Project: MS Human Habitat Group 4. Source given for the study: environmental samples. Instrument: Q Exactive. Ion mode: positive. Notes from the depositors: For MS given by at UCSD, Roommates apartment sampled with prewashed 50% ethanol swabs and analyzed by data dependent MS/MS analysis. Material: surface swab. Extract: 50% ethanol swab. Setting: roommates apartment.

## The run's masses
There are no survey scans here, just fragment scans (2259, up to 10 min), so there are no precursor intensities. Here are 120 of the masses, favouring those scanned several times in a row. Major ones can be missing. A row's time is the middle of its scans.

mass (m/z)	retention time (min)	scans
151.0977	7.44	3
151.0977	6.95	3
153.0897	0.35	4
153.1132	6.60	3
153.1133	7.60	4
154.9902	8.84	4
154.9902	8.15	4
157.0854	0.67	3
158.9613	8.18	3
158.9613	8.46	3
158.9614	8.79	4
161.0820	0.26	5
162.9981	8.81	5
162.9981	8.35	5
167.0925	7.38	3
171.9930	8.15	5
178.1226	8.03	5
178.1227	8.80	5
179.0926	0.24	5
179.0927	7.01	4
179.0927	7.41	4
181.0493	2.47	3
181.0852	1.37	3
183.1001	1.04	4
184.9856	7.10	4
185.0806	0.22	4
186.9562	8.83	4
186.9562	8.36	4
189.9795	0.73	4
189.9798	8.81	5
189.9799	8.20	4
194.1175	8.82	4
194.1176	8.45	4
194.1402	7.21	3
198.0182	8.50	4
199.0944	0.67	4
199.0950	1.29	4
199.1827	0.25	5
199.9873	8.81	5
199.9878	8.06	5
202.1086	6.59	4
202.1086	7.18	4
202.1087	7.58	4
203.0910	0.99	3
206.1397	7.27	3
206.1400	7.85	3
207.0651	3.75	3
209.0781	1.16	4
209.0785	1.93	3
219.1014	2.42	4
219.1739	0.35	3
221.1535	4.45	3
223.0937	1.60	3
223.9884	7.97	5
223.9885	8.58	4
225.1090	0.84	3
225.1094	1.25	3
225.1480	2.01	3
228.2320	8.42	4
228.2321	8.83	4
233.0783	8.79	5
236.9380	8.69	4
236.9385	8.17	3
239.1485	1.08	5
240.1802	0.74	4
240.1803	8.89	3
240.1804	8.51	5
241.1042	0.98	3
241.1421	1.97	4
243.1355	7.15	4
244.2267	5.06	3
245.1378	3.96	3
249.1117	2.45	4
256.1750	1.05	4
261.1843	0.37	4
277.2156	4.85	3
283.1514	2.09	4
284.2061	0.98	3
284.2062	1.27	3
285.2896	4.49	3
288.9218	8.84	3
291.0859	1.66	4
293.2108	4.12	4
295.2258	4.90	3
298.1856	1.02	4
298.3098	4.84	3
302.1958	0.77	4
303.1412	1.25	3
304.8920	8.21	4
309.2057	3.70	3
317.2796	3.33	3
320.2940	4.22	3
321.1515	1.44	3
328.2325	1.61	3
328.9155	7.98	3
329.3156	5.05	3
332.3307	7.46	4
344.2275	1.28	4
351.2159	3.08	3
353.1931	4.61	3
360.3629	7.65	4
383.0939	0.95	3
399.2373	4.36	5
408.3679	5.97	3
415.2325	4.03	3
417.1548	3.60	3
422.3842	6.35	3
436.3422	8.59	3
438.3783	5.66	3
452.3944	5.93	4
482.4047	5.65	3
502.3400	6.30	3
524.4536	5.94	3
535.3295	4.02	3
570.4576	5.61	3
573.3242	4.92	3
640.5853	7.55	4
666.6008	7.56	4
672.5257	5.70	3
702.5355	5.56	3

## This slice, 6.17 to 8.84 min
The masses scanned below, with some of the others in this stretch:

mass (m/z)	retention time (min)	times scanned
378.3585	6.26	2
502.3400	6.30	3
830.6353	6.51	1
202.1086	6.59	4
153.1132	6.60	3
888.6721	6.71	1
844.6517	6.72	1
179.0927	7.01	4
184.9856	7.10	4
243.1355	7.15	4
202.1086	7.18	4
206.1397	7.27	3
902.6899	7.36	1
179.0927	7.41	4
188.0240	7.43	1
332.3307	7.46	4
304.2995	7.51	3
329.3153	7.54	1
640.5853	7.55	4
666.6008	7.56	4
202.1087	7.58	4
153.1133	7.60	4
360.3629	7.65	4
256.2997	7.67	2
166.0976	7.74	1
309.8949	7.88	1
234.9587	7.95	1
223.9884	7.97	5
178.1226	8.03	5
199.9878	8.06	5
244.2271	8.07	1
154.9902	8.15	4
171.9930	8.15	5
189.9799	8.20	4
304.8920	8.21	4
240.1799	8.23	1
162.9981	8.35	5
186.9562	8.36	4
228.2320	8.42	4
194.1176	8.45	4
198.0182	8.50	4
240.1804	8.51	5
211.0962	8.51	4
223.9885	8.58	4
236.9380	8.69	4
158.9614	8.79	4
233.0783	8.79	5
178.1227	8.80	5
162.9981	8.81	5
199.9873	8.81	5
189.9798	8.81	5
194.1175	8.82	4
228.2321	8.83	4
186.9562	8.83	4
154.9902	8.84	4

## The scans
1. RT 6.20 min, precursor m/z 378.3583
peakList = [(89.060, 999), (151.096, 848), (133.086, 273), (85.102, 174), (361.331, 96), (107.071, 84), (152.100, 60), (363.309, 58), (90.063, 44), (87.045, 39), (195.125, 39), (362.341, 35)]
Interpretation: [M+NH4]+ of C21H44O4; a weak lead is 2-[2-(2-pentadecoxyethoxy)ethoxy]ethanol, CCCCCCCCCCCCCCCOCCOCCOCCO or something close to it. (p = 0.66).
Peak formulas, by exact mass: 85.102: C6H13+; 107.071: C4H11O3+; 151.096: C6H15O4+; 361.331: C21H45O4+ (loss of NH3)

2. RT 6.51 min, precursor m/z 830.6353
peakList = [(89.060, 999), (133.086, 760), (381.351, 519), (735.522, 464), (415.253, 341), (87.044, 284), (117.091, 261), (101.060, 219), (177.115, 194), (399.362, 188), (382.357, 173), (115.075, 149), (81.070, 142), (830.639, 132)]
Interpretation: By mass alone: 133.086 C6H13O3+, 117.091 C6H13O2+, 115.075 C6H11O2+, 101.060 C5H9O2+, 89.060 C4H9O2+, 87.044 C4H7O2+, 81.070 C6H9+. Often a marker: 133.086 (polyethylene glycol unit), 89.060 (polyethylene glycol unit); isomers are possible.

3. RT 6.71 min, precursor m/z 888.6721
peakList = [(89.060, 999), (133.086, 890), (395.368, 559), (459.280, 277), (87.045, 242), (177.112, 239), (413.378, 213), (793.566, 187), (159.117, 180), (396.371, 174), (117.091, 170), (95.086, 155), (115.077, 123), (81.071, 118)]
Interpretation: By mass alone: 159.117 C12H15+, 133.086 C6H13O3+, 117.091 C6H13O2+, 95.086 C7H11+, 89.060 C4H9O2+, 87.045 C4H7O2+. Often a marker: 133.086 (polyethylene glycol unit), 89.060 (polyethylene glycol unit); isomers are possible.

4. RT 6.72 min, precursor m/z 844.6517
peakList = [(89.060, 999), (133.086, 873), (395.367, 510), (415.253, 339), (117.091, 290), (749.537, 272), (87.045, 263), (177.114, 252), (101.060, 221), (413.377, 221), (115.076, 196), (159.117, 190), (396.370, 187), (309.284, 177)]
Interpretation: By mass alone: 159.117 C12H15+, 133.086 C6H13O3+, 117.091 C6H13O2+, 115.076 C6H11O2+, 101.060 C5H9O2+, 89.060 C4H9O2+, 87.045 C4H7O2+. Often a marker: 133.086 (polyethylene glycol unit), 89.060 (polyethylene glycol unit); isomers are possible.

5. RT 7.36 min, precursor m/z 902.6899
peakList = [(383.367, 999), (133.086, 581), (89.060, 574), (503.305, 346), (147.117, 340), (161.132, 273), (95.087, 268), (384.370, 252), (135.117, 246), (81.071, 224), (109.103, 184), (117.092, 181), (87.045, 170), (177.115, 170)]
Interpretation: By mass alone: 147.117 C11H15+, 135.117 C10H15+, 133.086 C6H13O3+, 89.060 C4H9O2+. Often a marker: 133.086 (polyethylene glycol unit), 89.060 (polyethylene glycol unit); isomers are possible.

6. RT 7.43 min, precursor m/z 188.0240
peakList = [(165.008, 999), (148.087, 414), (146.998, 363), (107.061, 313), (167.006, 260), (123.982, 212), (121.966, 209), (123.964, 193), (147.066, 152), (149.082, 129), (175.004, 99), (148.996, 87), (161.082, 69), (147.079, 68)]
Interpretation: Probably not a sample metabolite as such: iron adduct ion, FeC5H12N2O2+. (p = 0.65)

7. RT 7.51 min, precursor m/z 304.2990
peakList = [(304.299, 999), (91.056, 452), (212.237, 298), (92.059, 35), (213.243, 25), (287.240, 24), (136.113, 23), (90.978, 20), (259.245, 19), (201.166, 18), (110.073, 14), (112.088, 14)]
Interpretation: Ion formula C21H38N+; adduct and structure open. A better scan would help confirm this.

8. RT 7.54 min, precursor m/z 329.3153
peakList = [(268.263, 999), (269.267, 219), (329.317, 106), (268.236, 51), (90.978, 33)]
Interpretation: Likely N,N-dimethyl-3-(tetradecanoylamino)propan-1-amine oxide, CCCCCCCCCCCCCC(=O)NCCC[N+](C)(C)[O-] or a close isomer (C19H40N2O2, [M+H]+). (p = 0.74). Class: Fatty Acyls. A better scan would help confirm this.
Peak formulas, by exact mass: 268.263: C17H34NO+ (loss of C2H7NO); 329.317: C19H41N2O2+ precursor

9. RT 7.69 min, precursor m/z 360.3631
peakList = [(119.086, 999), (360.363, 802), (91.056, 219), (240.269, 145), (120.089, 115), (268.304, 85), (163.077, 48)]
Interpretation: Ion formula probably C25H46N+. This spectrum alone may not be enough to confirm it. (p = 0.55).
Peak formulas, by exact mass: 119.086: C9H11+; 240.269: C16H34N+ (loss of C9H12); 360.363: C25H46N+ precursor
Possible structures for C25H46N [M]+ (probability): Cetalkonium, CCCCCCCCCCCCCCCC[N+](C)(C)Cc1ccccc1 (0.51); something else (0.49)

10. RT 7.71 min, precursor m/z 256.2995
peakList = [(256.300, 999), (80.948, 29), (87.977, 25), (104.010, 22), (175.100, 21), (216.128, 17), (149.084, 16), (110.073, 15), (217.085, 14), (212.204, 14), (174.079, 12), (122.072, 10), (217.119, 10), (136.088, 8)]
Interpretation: Ion formula C17H38N+; adduct and structure open. A better scan would help confirm this.

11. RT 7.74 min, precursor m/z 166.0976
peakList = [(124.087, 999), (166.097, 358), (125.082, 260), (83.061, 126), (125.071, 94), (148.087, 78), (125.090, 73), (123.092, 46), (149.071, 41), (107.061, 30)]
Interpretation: Ion C8H12N3O+, likely [M+H]+ of C8H11N3O; structure open. (p = 0.89).
Peak formulas, by exact mass: 83.061: C4H7N2+ (loss of C4H5NO); 123.092: C7H11N2+ (loss of HNCO); 124.087: C6H10N3+ (loss of C2H2O); 125.071: C6H9N2O+ (loss of C2H3N); 148.087: C8H10N3+ (loss of H2O); 149.071: C8H9N2O+ (loss of NH3); 166.097: C8H12N3O+ precursor
Possible structures for C8H11N3O [M+H]+ (probability): N-(2,5-dimethylpyrimidin-4-yl)acetamide, CC(=O)Nc1nc(C)ncc1C (in silico) (0.09); CC(=O)Nc1cnc(C)nc1C (in silico) (0.04); CC(=O)Nc1nc(C)cnc1C (in silico) (0.04); something else (0.83)

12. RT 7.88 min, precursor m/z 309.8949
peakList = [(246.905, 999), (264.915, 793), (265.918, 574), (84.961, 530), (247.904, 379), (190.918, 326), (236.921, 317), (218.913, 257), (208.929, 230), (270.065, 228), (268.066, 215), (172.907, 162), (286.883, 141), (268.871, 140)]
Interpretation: Likely inorganic or metal-containing ion. (p = 0.80)

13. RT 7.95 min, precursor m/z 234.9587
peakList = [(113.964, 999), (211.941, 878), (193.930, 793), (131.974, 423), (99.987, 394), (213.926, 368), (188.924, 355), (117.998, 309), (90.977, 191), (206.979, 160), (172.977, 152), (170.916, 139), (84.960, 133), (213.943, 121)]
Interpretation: Likely inorganic or metal-containing ion. (p = 0.80)

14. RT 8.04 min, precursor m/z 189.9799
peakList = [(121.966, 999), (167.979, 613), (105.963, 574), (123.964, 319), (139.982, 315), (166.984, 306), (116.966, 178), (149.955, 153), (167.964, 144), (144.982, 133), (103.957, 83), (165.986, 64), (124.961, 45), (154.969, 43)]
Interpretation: Likely inorganic or metal-containing ion. (p = 0.80)

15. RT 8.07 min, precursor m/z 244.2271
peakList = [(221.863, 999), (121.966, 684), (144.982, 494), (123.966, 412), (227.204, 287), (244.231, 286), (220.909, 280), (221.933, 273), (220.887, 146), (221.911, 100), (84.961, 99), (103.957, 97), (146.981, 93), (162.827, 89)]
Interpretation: Ion formula probably C14H30NO2+. Some main peaks are unassigned, so the spectrum may be mixed.

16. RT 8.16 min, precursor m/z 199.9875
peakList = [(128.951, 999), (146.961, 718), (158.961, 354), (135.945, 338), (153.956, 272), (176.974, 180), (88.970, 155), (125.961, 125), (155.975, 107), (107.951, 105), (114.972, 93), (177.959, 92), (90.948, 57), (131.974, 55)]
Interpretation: Likely inorganic or metal-containing ion. (p = 0.80)

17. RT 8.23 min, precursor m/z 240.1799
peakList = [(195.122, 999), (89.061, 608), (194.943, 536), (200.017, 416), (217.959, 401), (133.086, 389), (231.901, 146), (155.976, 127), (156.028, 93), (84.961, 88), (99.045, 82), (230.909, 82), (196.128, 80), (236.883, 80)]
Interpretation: Ion C10H26NO5+, likely [M+NH4]+ of C10H22O5; structure open.

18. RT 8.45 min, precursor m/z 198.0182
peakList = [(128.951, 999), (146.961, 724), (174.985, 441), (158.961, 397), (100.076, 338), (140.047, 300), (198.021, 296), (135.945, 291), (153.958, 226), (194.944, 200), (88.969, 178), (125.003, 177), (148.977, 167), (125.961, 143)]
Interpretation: Probably not a sample metabolite as such: iron adduct ion, FeC5H13NO2Na+. (p = 0.93)

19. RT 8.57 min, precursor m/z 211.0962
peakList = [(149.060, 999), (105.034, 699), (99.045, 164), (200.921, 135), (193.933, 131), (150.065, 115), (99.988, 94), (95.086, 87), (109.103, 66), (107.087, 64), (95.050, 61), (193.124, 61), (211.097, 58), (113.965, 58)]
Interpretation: [M+H]+ of C11H14O4; best candidate, uncertain: 2-(2-Hydroxyethoxy)ethyl benzoate, O=C(OCCOCCO)c1ccccc1. (p = 0.63).
Peak formulas, by exact mass: 95.050: C6H7O+ (loss of C5H8O3); 95.086: C7H11+ (loss of C4H4O4); 105.034: C7H5O+ (loss of C4H10O3); 107.087: C8H11+ (loss of C3H4O4); 149.060: C9H9O2+ (loss of C2H6O2); 211.097: C11H15O4+ precursor
Possible structures for C11H14O4 [M+H]+ (probability): 2-(2-Hydroxyethoxy)ethyl benzoate, O=C(OCCOCCO)c1ccccc1 (0.63); something else (0.37)

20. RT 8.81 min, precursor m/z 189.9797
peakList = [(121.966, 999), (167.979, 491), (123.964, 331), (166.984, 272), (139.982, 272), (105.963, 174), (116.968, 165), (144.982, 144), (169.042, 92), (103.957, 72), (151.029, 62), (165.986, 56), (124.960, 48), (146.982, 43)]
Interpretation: Likely inorganic or metal-containing ion. A better scan would help confirm this. (p = 0.78)

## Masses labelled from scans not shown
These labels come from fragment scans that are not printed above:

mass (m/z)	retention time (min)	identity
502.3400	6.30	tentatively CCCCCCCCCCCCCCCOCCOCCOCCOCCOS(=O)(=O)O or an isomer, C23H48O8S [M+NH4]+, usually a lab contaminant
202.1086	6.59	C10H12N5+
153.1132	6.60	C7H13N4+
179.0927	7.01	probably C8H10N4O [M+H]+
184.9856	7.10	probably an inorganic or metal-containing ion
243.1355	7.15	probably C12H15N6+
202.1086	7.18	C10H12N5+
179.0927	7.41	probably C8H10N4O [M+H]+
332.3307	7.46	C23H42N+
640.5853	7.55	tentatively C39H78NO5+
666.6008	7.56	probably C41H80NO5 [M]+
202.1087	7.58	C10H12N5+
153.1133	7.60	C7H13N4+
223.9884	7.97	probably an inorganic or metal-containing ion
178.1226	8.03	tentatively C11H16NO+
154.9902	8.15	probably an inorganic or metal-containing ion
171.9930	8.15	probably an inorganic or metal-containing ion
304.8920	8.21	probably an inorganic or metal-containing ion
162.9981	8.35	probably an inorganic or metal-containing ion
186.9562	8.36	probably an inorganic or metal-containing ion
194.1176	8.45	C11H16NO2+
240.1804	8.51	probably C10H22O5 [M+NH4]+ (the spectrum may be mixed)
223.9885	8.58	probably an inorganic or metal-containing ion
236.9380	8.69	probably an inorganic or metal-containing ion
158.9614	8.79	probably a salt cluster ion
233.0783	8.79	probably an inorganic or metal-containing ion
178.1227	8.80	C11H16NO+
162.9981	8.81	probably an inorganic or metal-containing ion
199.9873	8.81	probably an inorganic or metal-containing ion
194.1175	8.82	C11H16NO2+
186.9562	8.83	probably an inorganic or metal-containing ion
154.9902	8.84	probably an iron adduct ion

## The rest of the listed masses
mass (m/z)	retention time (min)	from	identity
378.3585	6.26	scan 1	tentatively 2-[2-(2-pentadecoxyethoxy)ethoxy]ethanol or an isomer, C21H44O4 [M+NH4]+, usually a lab contaminant
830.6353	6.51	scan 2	unknown
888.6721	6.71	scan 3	unknown
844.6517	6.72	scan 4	unknown
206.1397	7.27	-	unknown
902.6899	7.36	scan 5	unknown
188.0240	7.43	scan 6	probably an iron adduct ion
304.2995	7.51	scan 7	probably C21H38N+
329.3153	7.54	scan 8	likely N,N-dimethyl-3-(tetradecanoylamino)propan-1-amine oxide or an isomer, C19H40N2O2 [M+H]+, usually a lab contaminant
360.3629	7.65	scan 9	tentatively C25H46N+
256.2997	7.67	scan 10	probably C17H38N+
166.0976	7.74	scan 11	probably C8H11N3O [M+H]+
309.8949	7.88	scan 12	probably an inorganic or metal-containing ion
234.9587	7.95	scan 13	probably an inorganic or metal-containing ion
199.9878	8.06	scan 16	probably an inorganic or metal-containing ion
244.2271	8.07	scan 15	tentatively C14H30NO2+ (the spectrum may be mixed)
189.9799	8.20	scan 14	probably an inorganic or metal-containing ion
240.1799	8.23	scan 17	probably C10H22O5 [M+NH4]+
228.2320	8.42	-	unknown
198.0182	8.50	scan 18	probably an iron adduct ion
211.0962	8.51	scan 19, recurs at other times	tentatively 2-(2-Hydroxyethoxy)ethyl benzoate, C11H14O4 [M+H]+, usually a lab contaminant (perhaps background, or a peak's tail)
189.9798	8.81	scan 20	probably an inorganic or metal-containing ion
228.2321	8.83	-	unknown